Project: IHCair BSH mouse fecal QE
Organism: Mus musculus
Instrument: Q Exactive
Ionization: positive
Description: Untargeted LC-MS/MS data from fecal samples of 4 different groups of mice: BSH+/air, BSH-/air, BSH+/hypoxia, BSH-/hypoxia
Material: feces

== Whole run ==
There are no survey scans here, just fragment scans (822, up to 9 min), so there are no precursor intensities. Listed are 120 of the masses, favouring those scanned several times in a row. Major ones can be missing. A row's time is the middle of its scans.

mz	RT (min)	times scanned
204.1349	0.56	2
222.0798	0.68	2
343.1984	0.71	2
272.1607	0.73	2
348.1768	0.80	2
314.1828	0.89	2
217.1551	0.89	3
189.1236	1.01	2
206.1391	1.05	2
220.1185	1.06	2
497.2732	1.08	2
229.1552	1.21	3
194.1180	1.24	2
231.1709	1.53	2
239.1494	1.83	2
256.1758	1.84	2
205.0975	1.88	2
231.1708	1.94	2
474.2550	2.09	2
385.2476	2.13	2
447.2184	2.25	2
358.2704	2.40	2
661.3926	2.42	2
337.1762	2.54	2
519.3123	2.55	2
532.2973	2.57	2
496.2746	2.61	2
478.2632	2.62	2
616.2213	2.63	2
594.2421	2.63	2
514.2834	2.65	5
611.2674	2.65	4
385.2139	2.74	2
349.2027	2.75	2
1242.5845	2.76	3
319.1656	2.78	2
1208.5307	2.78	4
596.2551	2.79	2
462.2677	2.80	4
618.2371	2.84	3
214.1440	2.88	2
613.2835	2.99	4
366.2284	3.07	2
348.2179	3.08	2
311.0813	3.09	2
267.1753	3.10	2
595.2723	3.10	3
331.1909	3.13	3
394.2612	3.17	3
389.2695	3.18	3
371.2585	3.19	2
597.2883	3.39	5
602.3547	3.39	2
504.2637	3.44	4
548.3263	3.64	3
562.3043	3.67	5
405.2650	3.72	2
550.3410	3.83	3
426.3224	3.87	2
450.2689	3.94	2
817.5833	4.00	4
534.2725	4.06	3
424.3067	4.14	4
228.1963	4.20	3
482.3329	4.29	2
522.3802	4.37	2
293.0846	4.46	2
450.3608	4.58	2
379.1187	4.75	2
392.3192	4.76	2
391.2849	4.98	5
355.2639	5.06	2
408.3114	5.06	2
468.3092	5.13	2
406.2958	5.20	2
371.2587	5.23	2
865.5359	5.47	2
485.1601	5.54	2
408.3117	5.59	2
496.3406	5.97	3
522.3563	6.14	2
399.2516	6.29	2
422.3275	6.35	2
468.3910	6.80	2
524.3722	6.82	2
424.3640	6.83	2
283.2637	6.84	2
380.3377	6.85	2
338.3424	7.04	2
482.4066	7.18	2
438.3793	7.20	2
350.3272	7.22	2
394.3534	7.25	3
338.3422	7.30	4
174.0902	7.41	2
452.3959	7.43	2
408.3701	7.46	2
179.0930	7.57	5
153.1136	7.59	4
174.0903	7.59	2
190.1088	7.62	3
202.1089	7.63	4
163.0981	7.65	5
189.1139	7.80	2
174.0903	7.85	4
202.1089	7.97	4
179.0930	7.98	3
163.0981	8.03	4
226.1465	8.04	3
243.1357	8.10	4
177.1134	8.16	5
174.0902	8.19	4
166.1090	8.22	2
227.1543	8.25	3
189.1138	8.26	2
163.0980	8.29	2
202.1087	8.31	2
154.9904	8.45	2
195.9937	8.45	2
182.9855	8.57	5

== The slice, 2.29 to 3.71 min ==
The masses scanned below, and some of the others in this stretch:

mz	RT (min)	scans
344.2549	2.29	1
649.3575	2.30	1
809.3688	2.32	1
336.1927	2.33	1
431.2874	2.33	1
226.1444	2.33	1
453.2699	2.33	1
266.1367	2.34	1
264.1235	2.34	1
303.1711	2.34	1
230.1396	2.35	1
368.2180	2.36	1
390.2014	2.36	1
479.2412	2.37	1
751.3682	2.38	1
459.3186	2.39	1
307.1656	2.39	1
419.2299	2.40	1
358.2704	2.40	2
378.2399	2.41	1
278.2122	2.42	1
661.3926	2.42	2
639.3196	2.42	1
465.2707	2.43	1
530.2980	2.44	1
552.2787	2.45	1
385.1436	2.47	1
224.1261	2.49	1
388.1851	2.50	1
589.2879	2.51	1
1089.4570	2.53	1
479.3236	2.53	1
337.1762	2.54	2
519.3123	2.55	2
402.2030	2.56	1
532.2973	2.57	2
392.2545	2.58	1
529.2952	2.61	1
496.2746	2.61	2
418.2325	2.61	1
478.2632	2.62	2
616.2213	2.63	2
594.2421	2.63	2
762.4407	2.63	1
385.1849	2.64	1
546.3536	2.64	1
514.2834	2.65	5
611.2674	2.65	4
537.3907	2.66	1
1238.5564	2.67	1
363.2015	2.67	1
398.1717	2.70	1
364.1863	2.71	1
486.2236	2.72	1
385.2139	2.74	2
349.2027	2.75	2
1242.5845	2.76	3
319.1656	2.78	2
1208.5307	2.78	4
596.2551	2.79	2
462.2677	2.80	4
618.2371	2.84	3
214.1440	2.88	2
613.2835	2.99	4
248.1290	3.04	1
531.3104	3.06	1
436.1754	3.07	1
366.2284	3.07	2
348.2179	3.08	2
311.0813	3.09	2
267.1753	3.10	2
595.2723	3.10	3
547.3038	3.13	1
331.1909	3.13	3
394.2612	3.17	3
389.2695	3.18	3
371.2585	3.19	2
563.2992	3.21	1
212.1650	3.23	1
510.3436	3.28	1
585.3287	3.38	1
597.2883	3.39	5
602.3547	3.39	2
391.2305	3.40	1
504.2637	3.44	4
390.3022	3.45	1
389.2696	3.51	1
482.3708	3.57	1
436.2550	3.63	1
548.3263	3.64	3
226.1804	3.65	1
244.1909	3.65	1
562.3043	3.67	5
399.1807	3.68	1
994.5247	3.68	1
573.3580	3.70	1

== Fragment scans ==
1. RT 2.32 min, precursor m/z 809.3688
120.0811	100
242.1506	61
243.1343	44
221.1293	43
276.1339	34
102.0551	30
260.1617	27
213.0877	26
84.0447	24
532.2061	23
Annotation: Small ions: 120.0811 C8H10N+, 102.0551 C4H8NO2+, 84.0447 C4H6NO+.

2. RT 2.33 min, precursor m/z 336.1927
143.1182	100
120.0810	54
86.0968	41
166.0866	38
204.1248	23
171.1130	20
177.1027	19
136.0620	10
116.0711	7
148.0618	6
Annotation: Likely formula C17H25N3O4 ([M+H]+, ion C17H26N3O4+). Confidence 0.97.
Structure candidates for C17H25N3O4 [M+H]+, most likely first:
  Gly-Ile-Phe, CCC(C)C(NC(=O)CN)C(=O)NC(Cc1ccccc1)C(=O)O 22%
  Gly-Leu-Phe, CC(C)CC(NC(=O)CN)C(=O)NC(Cc1ccccc1)C(=O)O 19%
  other 59%
Peak formulas, by exact mass:
  m/z 177.1027 C10H13N2O+ (C7H13NO3 lost)
  m/z 171.1130 C8H15N2O2+ (C9H11NO2 lost)
  m/z 166.0866 C9H12NO2+ (C8H14N2O2 lost)
  m/z 143.1182 C7H15N2O+ (C10H11NO3 lost)
  m/z 120.0810 C8H10N+
  m/z 116.0711 C5H10NO2+
  m/z 86.0968 C5H12N+

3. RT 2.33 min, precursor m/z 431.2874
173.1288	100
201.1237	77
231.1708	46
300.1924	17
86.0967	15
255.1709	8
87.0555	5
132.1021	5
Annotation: Likely formula C20H38N4O6 ([M+H]+, ion C20H39N4O6+). Confidence 0.98.
Structure candidates for C20H38N4O6 [M+H]+, most likely first:
  CC(C)CC(NC(=O)C(NC(=O)C(NC(=O)C(N)C(C)O)C(C)C)C(C)C)C(=O)O (in silico) 8%
  CCC(C)C(NC(=O)C(NC(=O)C(NC(=O)C(N)C(C)O)C(C)C)C(C)C)C(=O)O (in silico) 6%
  other 86%
Peak formulas, by exact mass:
  m/z 300.1924 C14H26N3O4+ (C6H13NO2 lost)
  m/z 255.1709 C13H23N2O3+ (C7H16N2O3 lost)
  m/z 231.1708 C11H23N2O3+
  m/z 201.1237 C9H17N2O3+
  m/z 173.1288 C8H17N2O2+
  m/z 132.1021 C6H14NO2+
  m/z 87.0555 C3H7N2O+
  m/z 86.0967 C5H12N+

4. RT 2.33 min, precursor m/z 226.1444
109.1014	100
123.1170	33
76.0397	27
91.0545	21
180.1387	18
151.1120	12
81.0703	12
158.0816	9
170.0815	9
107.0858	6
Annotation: Likely formula C12H19NO3 ([M+H]+, ion C12H20NO3+). Confidence 0.75.
Peak formulas, by exact mass:
  m/z 180.1387 C11H18NO+ (CH2O2 lost)
  m/z 170.0815 C8H12NO3+ (C4H8 lost)
  m/z 158.0816 C7H12NO3+ (C5H8 lost)
  m/z 151.1120 C10H15O+ (C2H5NO2 lost)
  m/z 123.1170 C9H15+ (C3H5NO3 lost)
  m/z 109.1014 C8H13+ (C4H7NO3 lost)
  m/z 107.0858 C8H11+ (C4H9NO3 lost)
  m/z 91.0545 C7H7+ (C5H13NO3 lost)
  m/z 81.0703 C6H9+ (C6H11NO3 lost)
  m/z 76.0397 C2H6NO2+ (C10H14O lost)

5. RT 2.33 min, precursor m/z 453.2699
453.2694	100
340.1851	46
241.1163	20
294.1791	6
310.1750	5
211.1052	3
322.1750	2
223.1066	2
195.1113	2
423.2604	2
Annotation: Elutes with scan 3, and the two masses fit one molecule, C20H38N4O6, as [M+H]+ there and [M+Na]+ here. That would make the ion C20H38N4NaO6+.
Peak formulas, by exact mass:
  m/z 453.2694 precursor
  m/z 340.1851 C14H27N3NaO5+ (C6H11NO lost)
  m/z 322.1750 C14H25N3NaO4+ (C6H13NO2 lost)
  m/z 310.1750 C13H25N3NaO4+ (C7H13NO2 lost)
  m/z 294.1791 C13H25N3NaO3+ (C7H13NO3 lost)
  m/z 241.1163 C9H18N2NaO4+
  m/z 223.1066 C9H16N2NaO3+
  m/z 211.1052 C8H16N2NaO3+
  m/z 195.1113 C8H16N2NaO2+

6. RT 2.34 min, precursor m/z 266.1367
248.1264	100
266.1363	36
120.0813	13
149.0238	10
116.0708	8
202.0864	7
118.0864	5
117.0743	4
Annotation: Best ion formula, uncertain: C12H21NNaO4+. Confidence 0.83.
Peak formulas, by exact mass:
  m/z 266.1363 precursor
  m/z 248.1264 C12H19NNaO3+ (H2O lost)
  m/z 120.0813 C8H10N+
  m/z 118.0864 C5H12NO2+ (C7H9NaO2 lost)
  m/z 116.0708 C5H10NO2+ (C7H11NaO2 lost)

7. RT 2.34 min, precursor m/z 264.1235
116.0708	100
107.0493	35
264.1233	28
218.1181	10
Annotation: Likely formula C14H17NO4 ([M+H]+, ion C14H18NO4+). Confidence 1.00.
Structure candidates for C14H17NO4 [M+H]+, most likely first:
  O=C(O)C1CCCN1C(=O)CCc1ccc(O)cc1 (in silico) 21%
  other 79%
Peak formulas, by exact mass:
  m/z 264.1233 precursor
  m/z 218.1181 C13H16NO2+ (CH2O2 lost)
  m/z 116.0708 C5H10NO2+ (C9H8O2 lost)
  m/z 107.0493 C7H7O+ (C7H11NO3 lost)

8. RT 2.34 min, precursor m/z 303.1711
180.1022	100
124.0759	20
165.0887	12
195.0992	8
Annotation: Best ion formula, uncertain: C17H23N2O3+. Confidence 0.53.
Peak formulas, by exact mass:
  m/z 180.1022 C10H14NO2+ (C7H9NO lost)
  m/z 124.0759 C7H10NO+ (C10H13NO2 lost)

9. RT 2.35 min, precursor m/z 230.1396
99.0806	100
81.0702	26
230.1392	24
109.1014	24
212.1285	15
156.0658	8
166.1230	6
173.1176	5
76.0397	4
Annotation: Composition C11H20NO4+; not identified further. Confidence 1.00.
Peak formulas, by exact mass:
  m/z 230.1392 precursor
  m/z 212.1285 C11H18NO3+ (H2O lost)
  m/z 173.1176 C9H17O3+ (C2H3NO lost)
  m/z 166.1230 C10H16NO+ (CH2O2 + H2O lost)
  m/z 156.0658 C7H10NO3+ (C4H10O lost)
  m/z 109.1014 C8H13+ (C3H7NO4 lost)
  m/z 99.0806 C6H11O+ (C5H9NO3 lost)
  m/z 81.0702 C6H9+ (C5H11NO4 lost)
  m/z 76.0397 C2H6NO2+ (C9H14O2 lost)

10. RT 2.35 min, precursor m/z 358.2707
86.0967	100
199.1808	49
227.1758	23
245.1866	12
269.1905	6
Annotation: Likely formula C18H35N3O4 ([M+H]+, ion C18H36N3O4+). Confidence 0.99.
Structure candidates for C18H35N3O4 [M+H]+, most likely first:
  Leu-leu-leu, CC(C)CC(N)C(=O)NC(CC(C)C)C(=O)NC(CC(C)C)C(=O)O 15%
  Ile-Ile-Ile, CCC(C)C(N)C(=O)NC(C(=O)NC(C(=O)O)C(C)CC)C(C)CC 4%
  other 81%
Peak formulas, by exact mass:
  m/z 245.1866 C12H25N2O3+ (C6H11NO lost)
  m/z 227.1758 C12H23N2O2+ (C6H13NO2 lost)
  m/z 199.1808 C11H23N2O+ (C7H13NO3 lost)
  m/z 86.0967 C5H12N+

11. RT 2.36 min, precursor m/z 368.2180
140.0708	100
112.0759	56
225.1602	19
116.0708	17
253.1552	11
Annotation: Likely formula C18H29N3O5 ([M+H]+, ion C18H30N3O5+). Confidence 1.00. Class: Polypeptides.
Structure candidates for C18H29N3O5 [M+H]+, most likely first:
  CCC(C)C(NC(=O)C1CCCN1C(C)=O)C(=O)N1CCCC1C(=O)O (in silico) 16%
  CC(=O)N1CCCC1C(=O)NC(CC(C)C)C(=O)N1CCCC1C(=O)O (in silico) 9%
  other 75%
Peak formulas, by exact mass:
  m/z 253.1552 C13H21N2O3+ (C5H9NO2 lost)
  m/z 225.1602 C12H21N2O2+ (C6H9NO3 lost)
  m/z 140.0708 C7H10NO2+
  m/z 116.0708 C5H10NO2+
  m/z 112.0759 C6H10NO+

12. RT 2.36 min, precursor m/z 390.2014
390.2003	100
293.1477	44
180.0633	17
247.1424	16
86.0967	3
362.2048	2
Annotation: Elutes with scan 11, and the two masses fit one molecule, C18H29N3O5, as [M+H]+ there and [M+Na]+ here. So this ion is probably C18H29N3NaO5+.
Structure candidates for C18H29N3O5 [M+Na]+, most likely first:
  CCC(C)C(NC(=O)C1CCCN1C(C)=O)C(=O)N1CCCC1C(=O)O (in silico) 17%
  CC(=O)N1CCCC1C(=O)NC(CC(C)C)C(=O)N1CCCC1C(=O)O (in silico) 4%
  other 79%
Peak formulas, by exact mass:
  m/z 390.2003 precursor
  m/z 362.2048 C17H29N3NaO4+ (CO lost)
  m/z 293.1477 C13H22N2NaO4+ (C5H7NO lost)
  m/z 247.1424 C12H20N2NaO2+ (C6H9NO3 lost)
  m/z 180.0633 C7H11NNaO3+
  m/z 86.0967 C5H12N+

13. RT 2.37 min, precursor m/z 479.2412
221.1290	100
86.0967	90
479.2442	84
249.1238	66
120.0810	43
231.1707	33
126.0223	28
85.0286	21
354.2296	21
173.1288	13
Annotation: Small ions: 173.1288 C8H17N2O2+, 120.0810 C8H10N+, 86.0967 C5H12N+, 85.0286 C4H5O2+.

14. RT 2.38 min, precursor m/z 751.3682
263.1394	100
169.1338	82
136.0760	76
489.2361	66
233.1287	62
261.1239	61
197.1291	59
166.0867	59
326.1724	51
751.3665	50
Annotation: [M+H]+ of C38H50N6O10; probably CC(C)C(NC(=O)C1CCCN1C(=O)C(N)Cc1ccc(O)cc1)C(=O)NC(CCC(=O)O)C(=O)N1CCCC1C(=O)NC(Cc1ccccc1)C(=O)O or a near isomer. Confidence 0.79. Class: Carboxylic acids and derivatives.
Peak formulas, by exact mass:
  m/z 751.3665 precursor
  m/z 489.2361 C24H33N4O7+
  m/z 326.1724 C15H24N3O5+
  m/z 263.1394 C14H19N2O3+
  m/z 261.1239 C14H17N2O3+
  m/z 233.1287 C13H17N2O2+
  m/z 197.1291 C10H17N2O2+
  m/z 169.1338 C9H17N2O+
  m/z 166.0867 C9H12NO2+
  m/z 136.0760 C8H10NO+

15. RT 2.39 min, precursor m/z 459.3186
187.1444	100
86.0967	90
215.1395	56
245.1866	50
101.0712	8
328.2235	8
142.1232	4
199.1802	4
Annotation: Likely formula C22H42N4O6 ([M+H]+, ion C22H43N4O6+). Confidence 1.00.
Peak formulas, by exact mass:
  m/z 328.2235 C16H30N3O4+ (C6H13NO2 lost)
  m/z 245.1866 C12H25N2O3+
  m/z 215.1395 C10H19N2O3+
  m/z 199.1802 C11H23N2O+
  m/z 187.1444 C9H19N2O2+
  m/z 142.1232 C8H16NO+
  m/z 101.0712 C4H9N2O+
  m/z 86.0967 C5H12N+

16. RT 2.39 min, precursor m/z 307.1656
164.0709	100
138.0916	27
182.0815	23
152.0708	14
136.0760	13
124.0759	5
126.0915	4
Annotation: Composition C16H23N2O4+; not identified further. Confidence 0.99.
Peak formulas, by exact mass:
  m/z 182.0815 C9H12NO3+ (C7H11NO lost)
  m/z 164.0709 C9H10NO2+ (C7H13NO2 lost)
  m/z 152.0708 C8H10NO2+ (C8H13NO2 lost)
  m/z 138.0916 C8H12NO+ (C8H11NO3 lost)
  m/z 136.0760 C8H10NO+ (C8H13NO3 lost)
  m/z 126.0915 C7H12NO+ (C9H11NO3 lost)
  m/z 124.0759 C7H10NO+ (C9H13NO3 lost)

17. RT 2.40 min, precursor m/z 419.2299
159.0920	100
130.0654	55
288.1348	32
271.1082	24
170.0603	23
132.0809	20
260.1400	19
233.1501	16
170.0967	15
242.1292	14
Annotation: Tentatively CC(C)CC(NC(=O)C(NC(=O)C(N)Cc1c[nH]c2ccccc12)C(C)O)C(=O)O or a related isomer (C21H30N4O5, [M+H]+). Confidence 0.52.
Structure candidates for C21H30N4O5 [M+H]+, most likely first:
  CC(C)CC(NC(=O)C(NC(=O)C(N)Cc1c[nH]c2ccccc12)C(C)O)C(=O)O 36%
  CCC(C)C(NC(=O)C(NC(=O)C(N)Cc1c[nH]c2ccccc12)C(C)O)C(=O)O 7%
  other 57%
Peak formulas, by exact mass:
  m/z 288.1348 C15H18N3O3+ (C6H13NO2 lost)
  m/z 271.1082 C15H15N2O3+ (C6H16N2O2 lost)
  m/z 260.1400 C14H18N3O2+ (C7H13NO3 lost)
  m/z 242.1292 C14H16N3O+ (C7H15NO4 lost)
  m/z 233.1501 C10H21N2O4+ (C11H10N2O lost)
  m/z 170.0967 C12H12N+
  m/z 170.0603 C11H8NO+
  m/z 159.0920 C10H11N2+
  m/z 132.0809 C9H10N+
  m/z 130.0654 C9H8N+

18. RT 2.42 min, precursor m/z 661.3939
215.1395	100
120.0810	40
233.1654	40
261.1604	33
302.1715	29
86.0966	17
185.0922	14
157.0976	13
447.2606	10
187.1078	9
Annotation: Likely formula C33H52N6O8 ([M+H]+, ion C33H53N6O8+). Confidence 0.96.
Structure candidates for C33H52N6O8 [M+H]+, most likely first:
  CC(C)CC(NC(=O)C(N)Cc1ccccc1)C(=O)NC(C(=O)NC(CO)C(=O)N1CCCC1C(=O)NC(C(=O)O)C(C)C)C(C)C (in silico) 9%
  CCC(C)C(NC(=O)C(N)Cc1ccccc1)C(=O)NC(C(=O)NC(CO)C(=O)N1CCCC1C(=O)NC(C(=O)O)C(C)C)C(C)C (in silico) 5%
  other 86%
Peak formulas, by exact mass:
  m/z 447.2606 C23H35N4O5+
  m/z 302.1715 C13H24N3O5+
  m/z 261.1604 C15H21N2O2+
  m/z 233.1654 C14H21N2O+
  m/z 215.1395 C10H19N2O3+
  m/z 187.1078 C8H15N2O3+
  m/z 185.0922 C8H13N2O3+
  m/z 157.0976 C7H13N2O2+
  m/z 120.0810 C8H10N+
  m/z 86.0966 C5H12N+

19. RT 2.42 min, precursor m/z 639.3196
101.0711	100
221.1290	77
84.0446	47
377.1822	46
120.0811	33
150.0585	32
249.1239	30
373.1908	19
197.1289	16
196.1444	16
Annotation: Likely formula C29H46N6O8S ([M+H]+, ion C29H47N6O8S+). Confidence 0.99.
Peak formulas, by exact mass:
  m/z 249.1239 C13H17N2O3+
  m/z 221.1290 C12H17N2O2+
  m/z 197.1289 C10H17N2O2+
  m/z 196.1444 C10H18N3O+
  m/z 150.0585 C5H12NO2S+
  m/z 120.0811 C8H10N+
  m/z 101.0711 C4H9N2O+
  m/z 84.0446 C4H6NO+

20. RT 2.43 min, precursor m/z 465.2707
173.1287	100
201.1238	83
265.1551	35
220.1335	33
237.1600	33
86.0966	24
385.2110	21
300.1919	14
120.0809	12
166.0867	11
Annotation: Likely formula C23H36N4O6 ([M+H]+, ion C23H37N4O6+). Confidence 0.76.
Structure candidates for C23H36N4O6 [M+H]+, most likely first:
  CC(C)C(NC(=O)C(N)C(C)O)C(=O)NC(C(=O)NC(Cc1ccccc1)C(=O)O)C(C)C (in silico) 5%
  CCC(C)C(NC(=O)C(N)CO)C(=O)NC(C(=O)NC(Cc1ccccc1)C(=O)O)C(C)C (in silico) 5%
  CC(C)CC(NC(=O)C(N)CO)C(=O)NC(Cc1ccccc1)C(=O)NC(C(=O)O)C(C)C 4%
  other 86%
Peak formulas, by exact mass:
  m/z 300.1919 C14H26N3O4+ (C9H11NO2 lost)
  m/z 265.1551 C14H21N2O3+
  m/z 237.1600 C13H21N2O2+
  m/z 220.1335 C13H18NO2+
  m/z 201.1238 C9H17N2O3+
  m/z 173.1287 C8H17N2O2+
  m/z 166.0867 C9H12NO2+
  m/z 120.0809 C8H10N+
  m/z 86.0966 C5H12N+

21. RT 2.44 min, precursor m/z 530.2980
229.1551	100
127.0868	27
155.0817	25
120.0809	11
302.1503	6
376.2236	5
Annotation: Likely formula C27H39N5O6 ([M+H]+, ion C27H40N5O6+). Confidence 0.98.
Structure candidates for C27H39N5O6 [M+H]+, most likely first:
  CCC(C)C(NC(=O)C1CCCN1C(=O)C(Cc1ccccc1)NC(=O)C1CCCN1C(=O)CN)C(=O)O 49%
  CC(C)CC(NC(=O)C1CCCN1C(=O)C(Cc1ccccc1)NC(=O)C1CCCN1C(=O)CN)C(=O)O 21%
  other 30%
Peak formulas, by exact mass:
  m/z 376.2236 C20H30N3O4+ (C7H10N2O2 lost)
  m/z 302.1503 C16H20N3O3+
  m/z 229.1551 C11H21N2O3+
  m/z 155.0817 C7H11N2O2+
  m/z 127.0868 C6H11N2O+
  m/z 120.0809 C8H10N+

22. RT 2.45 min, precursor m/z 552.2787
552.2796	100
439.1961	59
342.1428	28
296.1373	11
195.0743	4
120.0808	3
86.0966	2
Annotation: Comes out with scan 21, and the two masses fit one molecule, C27H39N5O6, as [M+H]+ there and [M+Na]+ here. Tentatively CC(C)CC(NC(=O)C1CCCN1C(=O)C(Cc1ccccc1)NC(=O)C1CCCN1C(=O)CN)C(=O)O or a related isomer (C27H39N5O6, [M+Na]+). Confidence 0.52. Class: Polypeptides.
Peak formulas, by exact mass:
  m/z 552.2796 precursor
  m/z 439.1961 C21H28N4NaO5+ (C6H11NO lost)
  m/z 342.1428 C16H21N3NaO4+
  m/z 296.1373 C15H19N3NaO2+
  m/z 195.0743 C7H12N2NaO3+
  m/z 120.0808 C8H10N+
  m/z 86.0966 C5H12N+

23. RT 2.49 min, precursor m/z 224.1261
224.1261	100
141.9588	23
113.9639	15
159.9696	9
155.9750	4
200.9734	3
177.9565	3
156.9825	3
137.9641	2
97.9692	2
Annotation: Likely inorganic or metal-containing ion. Confidence 0.80.

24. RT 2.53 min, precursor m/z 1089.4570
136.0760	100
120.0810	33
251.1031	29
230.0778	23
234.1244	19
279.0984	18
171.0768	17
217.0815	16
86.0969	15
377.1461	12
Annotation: Small ions: 171.0768 C7H11N2O3+, 136.0760 C8H10NO+, 120.0810 C8H10N+, 86.0969 C5H12N+.

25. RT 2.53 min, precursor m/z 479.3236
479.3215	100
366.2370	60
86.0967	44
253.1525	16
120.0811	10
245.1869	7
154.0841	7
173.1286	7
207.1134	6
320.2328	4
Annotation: Small ions: 173.1286 C8H17N2O2+, 120.0811 C8H10N+, 86.0967 C5H12N+.

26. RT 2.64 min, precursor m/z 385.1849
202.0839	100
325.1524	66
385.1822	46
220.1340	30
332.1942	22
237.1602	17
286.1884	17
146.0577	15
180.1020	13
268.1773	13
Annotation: Unknown.

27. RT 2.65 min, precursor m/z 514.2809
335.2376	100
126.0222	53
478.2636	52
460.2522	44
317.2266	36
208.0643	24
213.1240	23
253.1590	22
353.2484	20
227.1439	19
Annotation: No annotation.

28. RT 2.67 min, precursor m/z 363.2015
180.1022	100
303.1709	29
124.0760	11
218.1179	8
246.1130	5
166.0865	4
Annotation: Best ion formula, uncertain: C18H27N4O4+. Confidence 0.65.
Peak formulas, by exact mass:
  m/z 303.1709 C17H23N2O3+ (CH4N2O lost)
  m/z 246.1130 C14H16NO3+ (C4H11N3O lost)
  m/z 218.1179 C13H16NO2+ (C5H11N3O2 lost)
  m/z 180.1022 C10H14NO2+ (C8H13N3O2 lost)
  m/z 166.0865 C9H12NO2+ (C9H15N3O2 lost)
  m/z 124.0760 C7H10NO+

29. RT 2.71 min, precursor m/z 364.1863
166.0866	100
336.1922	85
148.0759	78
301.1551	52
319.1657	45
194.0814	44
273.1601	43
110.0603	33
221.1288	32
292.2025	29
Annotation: Best ion formula, uncertain: C18H26N3O5+. This scan alone may not settle the call. Confidence 0.89.
Peak formulas, by exact mass:
  m/z 336.1922 C17H26N3O4+ (CO lost)
  m/z 319.1657 C17H23N2O4+ (CH3NO lost)
  m/z 301.1551 C17H21N2O3+ (CH5NO2 lost)
  m/z 292.2025 C16H26N3O2+ (C2O3 lost)
  m/z 273.1601 C16H21N2O2+ (C2H5NO3 lost)
  m/z 221.1288 C12H17N2O2+ (C6H9NO3 lost)
  m/z 194.0814 C10H12NO3+ (C8H14N2O2 lost)
  m/z 166.0866 C9H12NO2+ (C9H14N2O3 lost)
  m/z 148.0759 C9H10NO+
  m/z 110.0603 C6H8NO+

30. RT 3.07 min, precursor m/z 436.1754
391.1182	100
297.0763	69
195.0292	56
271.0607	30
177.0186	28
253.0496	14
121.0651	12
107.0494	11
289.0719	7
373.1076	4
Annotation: Losses from the precursor: C2H7N to 391.1182. Tentative formulas, best first: C25H26NO6+ 0.64; C17H30N3O8S+ 0.32. The first would be C25H25NO6 as [M+H]+. If C25H26NO6+: assigned ions: 391.1182 C23H19O6+, 373.1076 C23H17O5+, 297.0763 C17H13O5+, 289.0719 C15H13O6+, 271.0607 C15H11O5+, 253.0496 C15H9O4+, 195.0292 C9H7O5+, 177.0186 C9H5O4+, 121.0651 C8H9O+, 107.0494 C7H7O+.

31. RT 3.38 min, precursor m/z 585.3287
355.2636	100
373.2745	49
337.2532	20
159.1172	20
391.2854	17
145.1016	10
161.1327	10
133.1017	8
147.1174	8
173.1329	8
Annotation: Likely formula C30H48O11 ([M+H]+, ion C30H49O11+). Confidence 0.72.
Structure candidates for C30H48O11 [M+H]+, most likely first:
  hyocholate 6-O-(beta-glucuronate), CC(CCC(=O)O)C1CCC2C3C(O)C(OC4OC(C(=O)O)C(O)C(O)C4O)C4CC(O)CCC4(C)C3CCC12C 8%
  CC(CCC(=O)O)C1CCC2C3C(OC4OC(C(=O)O)C(O)C(O)C4O)C(O)C4CC(O)CCC4(C)C3CCC12C 6%
  other 86%
Peak formulas, by exact mass:
  m/z 391.2854 C24H39O4+ (C6H10O7 lost)
  m/z 373.2745 C24H37O3+
  m/z 355.2636 C24H35O2+
  m/z 173.1329 C13H17+
  m/z 161.1327 C12H17+
  m/z 159.1172 C12H15+
  m/z 147.1174 C11H15+
  m/z 145.1016 C11H13+
  m/z 133.1017 C10H13+

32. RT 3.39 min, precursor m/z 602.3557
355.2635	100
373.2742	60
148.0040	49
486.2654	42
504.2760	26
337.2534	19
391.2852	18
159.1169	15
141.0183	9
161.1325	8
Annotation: Appears at about the same time as scan 31, and the two masses fit one molecule, C30H48O11, as [M+H]+ there and [M+NH4]+ here. The ion is then C30H52NO11+.

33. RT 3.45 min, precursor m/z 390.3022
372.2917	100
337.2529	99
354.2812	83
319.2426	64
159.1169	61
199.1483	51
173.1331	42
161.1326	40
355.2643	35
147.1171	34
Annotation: Likely formula C24H39NO3 ([M+H]+, ion C24H40NO3+). Confidence 0.87.
Structure candidates for C24H39NO3 [M+H]+, most likely first:
  CC(CCC(N)=O)C1CCC2C3C(=O)CC4CC(O)CCC4(C)C3CCC12C 13%
  CC(CCC(N)=O)C1CCC2C3CC(=O)C4CC(O)CCC4(C)C3CCC12C (in silico) 11%
  other 76%
Peak formulas, by exact mass:
  m/z 372.2917 C24H38NO2+ (H2O lost)
  m/z 355.2643 C24H35O2+ (H2O + NH3 lost)
  m/z 337.2529 C24H33O+ (2 H2O + NH3 lost)
  m/z 319.2426 C24H31+
  m/z 199.1483 C15H19+ (C9H21NO3 lost)
  m/z 173.1331 C13H17+
  m/z 161.1326 C12H17+
  m/z 159.1169 C12H15+
  m/z 147.1171 C11H15+

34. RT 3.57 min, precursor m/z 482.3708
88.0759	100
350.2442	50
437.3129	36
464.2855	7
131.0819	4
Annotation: Losses from the precursor: C2H7N to 437.3129. Small ions: 88.0759 C4H10NO+.

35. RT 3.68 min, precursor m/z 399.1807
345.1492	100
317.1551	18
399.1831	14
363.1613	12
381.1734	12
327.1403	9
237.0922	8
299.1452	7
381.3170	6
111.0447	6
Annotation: Likely formula C23H26O6 ([M+H]+, ion C23H27O6+). Confidence 0.82.
Peak formulas, by exact mass:
  m/z 399.1831 precursor
  m/z 345.1492 C23H21O3+ (3 H2O lost)
  m/z 317.1551 C22H21O2+
  m/z 237.0922 C16H13O2+ (C7H14O4 lost)
  m/z 111.0447 C6H7O2+

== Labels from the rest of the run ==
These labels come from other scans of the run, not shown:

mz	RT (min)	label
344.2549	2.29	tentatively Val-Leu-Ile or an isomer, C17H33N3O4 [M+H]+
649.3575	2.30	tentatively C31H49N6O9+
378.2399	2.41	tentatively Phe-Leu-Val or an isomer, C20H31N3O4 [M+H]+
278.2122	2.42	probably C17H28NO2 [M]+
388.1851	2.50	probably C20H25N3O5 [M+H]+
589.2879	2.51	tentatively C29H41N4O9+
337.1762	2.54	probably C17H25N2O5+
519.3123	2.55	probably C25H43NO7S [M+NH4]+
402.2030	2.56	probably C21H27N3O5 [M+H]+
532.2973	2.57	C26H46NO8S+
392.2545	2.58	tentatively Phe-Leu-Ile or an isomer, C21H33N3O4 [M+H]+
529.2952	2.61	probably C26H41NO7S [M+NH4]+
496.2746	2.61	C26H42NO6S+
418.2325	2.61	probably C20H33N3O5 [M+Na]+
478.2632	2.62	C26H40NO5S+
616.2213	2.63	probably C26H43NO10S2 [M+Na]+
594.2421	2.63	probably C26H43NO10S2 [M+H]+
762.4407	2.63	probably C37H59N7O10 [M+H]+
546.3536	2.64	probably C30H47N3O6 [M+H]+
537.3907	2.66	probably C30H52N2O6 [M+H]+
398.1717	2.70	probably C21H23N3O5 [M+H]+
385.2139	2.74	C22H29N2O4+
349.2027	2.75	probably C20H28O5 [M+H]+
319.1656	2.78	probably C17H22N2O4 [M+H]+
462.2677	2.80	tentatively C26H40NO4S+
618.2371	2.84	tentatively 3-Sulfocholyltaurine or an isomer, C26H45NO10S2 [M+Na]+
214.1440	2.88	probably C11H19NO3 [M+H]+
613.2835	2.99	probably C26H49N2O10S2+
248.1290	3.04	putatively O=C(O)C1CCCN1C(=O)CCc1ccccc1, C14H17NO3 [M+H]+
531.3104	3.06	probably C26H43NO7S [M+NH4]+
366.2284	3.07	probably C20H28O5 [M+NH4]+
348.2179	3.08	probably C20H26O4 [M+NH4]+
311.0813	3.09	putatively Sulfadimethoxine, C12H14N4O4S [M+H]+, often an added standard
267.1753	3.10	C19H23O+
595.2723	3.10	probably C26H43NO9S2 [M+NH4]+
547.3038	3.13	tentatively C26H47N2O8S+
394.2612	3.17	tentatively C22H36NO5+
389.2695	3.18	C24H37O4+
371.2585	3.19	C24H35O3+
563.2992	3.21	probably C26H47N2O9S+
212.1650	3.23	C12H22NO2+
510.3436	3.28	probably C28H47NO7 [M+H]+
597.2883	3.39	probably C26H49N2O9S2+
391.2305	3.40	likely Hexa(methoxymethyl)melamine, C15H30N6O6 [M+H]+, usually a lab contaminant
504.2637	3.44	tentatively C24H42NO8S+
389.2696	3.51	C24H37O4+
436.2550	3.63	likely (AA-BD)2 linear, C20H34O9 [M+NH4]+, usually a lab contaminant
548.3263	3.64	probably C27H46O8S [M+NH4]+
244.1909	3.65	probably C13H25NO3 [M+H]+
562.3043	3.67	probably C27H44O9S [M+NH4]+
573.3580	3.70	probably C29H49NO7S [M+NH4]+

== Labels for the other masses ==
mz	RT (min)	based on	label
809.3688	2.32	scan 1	unknown
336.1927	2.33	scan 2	probably C17H25N3O4 [M+H]+
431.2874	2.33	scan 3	probably C20H38N4O6 [M+H]+
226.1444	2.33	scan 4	probably C12H19NO3 [M+H]+
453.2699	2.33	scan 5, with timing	probably [M+Na]+ of the molecule that gives 431.2874 (C20H38N4O6)
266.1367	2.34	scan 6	tentatively C12H21NNaO4+
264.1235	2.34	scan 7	probably C14H17NO4 [M+H]+
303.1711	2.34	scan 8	tentatively C17H23N2O3+
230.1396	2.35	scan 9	C11H20NO4+
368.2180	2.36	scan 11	probably C18H29N3O5 [M+H]+
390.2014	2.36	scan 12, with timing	probably [M+Na]+ of the molecule that gives 368.2180 (C18H29N3O5)
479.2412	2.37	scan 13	unknown
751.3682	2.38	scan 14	likely CC(C)C(NC(=O)C1CCCN1C(=O)C(N)Cc1ccc(O)cc1)C(=O)NC(CCC(=O)O)C(=O)N1CCCC1C(=O)NC(Cc1ccccc1)C(=O)O or an isomer, C38H50N6O10 [M+H]+
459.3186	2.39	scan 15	probably C22H42N4O6 [M+H]+
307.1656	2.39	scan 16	C16H23N2O4+
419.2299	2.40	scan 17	tentatively CC(C)CC(NC(=O)C(NC(=O)C(N)Cc1c[nH]c2ccccc12)C(C)O)C(=O)O or an isomer, C21H30N4O5 [M+H]+
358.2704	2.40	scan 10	probably C18H35N3O4 [M+H]+
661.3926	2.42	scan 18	probably C33H52N6O8 [M+H]+
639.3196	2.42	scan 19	probably C29H46N6O8S [M+H]+
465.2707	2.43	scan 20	probably C23H36N4O6 [M+H]+
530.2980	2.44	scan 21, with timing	probably [M+H]+ of the molecule that gives 552.2787 (C27H39N5O6)
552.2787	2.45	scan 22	tentatively CC(C)CC(NC(=O)C1CCCN1C(=O)C(Cc1ccccc1)NC(=O)C1CCCN1C(=O)CN)C(=O)O or an isomer, C27H39N5O6 [M+Na]+
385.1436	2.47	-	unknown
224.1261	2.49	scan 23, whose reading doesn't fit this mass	unknown
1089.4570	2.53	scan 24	unknown
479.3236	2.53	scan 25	unknown
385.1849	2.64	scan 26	unknown
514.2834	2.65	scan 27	unknown
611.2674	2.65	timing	probably [M+NH4]+ of the molecule that gives 594.2421 (C26H43NO10S2)
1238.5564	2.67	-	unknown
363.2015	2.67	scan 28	tentatively C18H27N4O4+
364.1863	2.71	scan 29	tentatively C18H26N3O5+
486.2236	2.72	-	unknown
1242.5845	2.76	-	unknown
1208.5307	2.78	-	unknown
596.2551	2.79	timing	probably [M+H]+ of the molecule that gives 618.2371 (tentatively 3-Sulfocholyltaurine or an isomer)
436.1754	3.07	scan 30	unknown
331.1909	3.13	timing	probably [M+H-H2O]+ of the molecule that gives 366.2284 (C20H28O5)
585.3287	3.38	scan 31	probably C30H48O11 [M+H]+
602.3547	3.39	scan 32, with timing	probably [M+NH4]+ of the molecule that gives 585.3287 (C30H48O11)
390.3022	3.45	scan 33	probably C24H39NO3 [M+H]+
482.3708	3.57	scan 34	unknown
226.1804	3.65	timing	probably [M+H-H2O]+ of the molecule that gives 244.1909 (C13H25NO3)
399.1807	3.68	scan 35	probably C23H26O6 [M+H]+
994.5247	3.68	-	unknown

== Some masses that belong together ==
- At 2.33 min, 2 masses probably come from one molecule, C20H38N4O6: 431.2874 [M+H]+ and 453.2699 [M+Na]+.
- At 2.36 min, 2 masses probably come from one molecule, C18H29N3O5: 368.2180 [M+H]+ and 390.2014 [M+Na]+.
- At 2.45 min, 2 masses probably come from one molecule, tentatively CC(C)CC(NC(=O)C1CCCN1C(=O)C(Cc1ccccc1)NC(=O)C1CCCN1C(=O)CN)C(=O)O or an isomer (C27H39N5O6): 552.2787 [M+Na]+ and 530.2980 [M+H]+.
- At 2.63 min, 2 masses probably come from one molecule, C26H43NO10S2: 594.2421 [M+H]+ and 611.2674 [M+NH4]+.
- At 2.84 min, 2 masses probably come from one molecule, tentatively 3-Sulfocholyltaurine or an isomer (C26H45NO10S2): 618.2371 [M+Na]+ and 596.2551 [M+H]+.
- At 3.07 min, 2 masses probably come from one molecule, C20H28O5: 366.2284 [M+NH4]+ and 331.1909 [M+H-H2O]+.
- At 3.38 min, 2 masses probably come from one molecule, C30H48O11: 585.3287 [M+H]+ and 602.3547 [M+NH4]+.
- At 3.65 min, 2 masses probably come from one molecule, C13H25NO3: 244.1909 [M+H]+ and 226.1804 [M+H-H2O]+.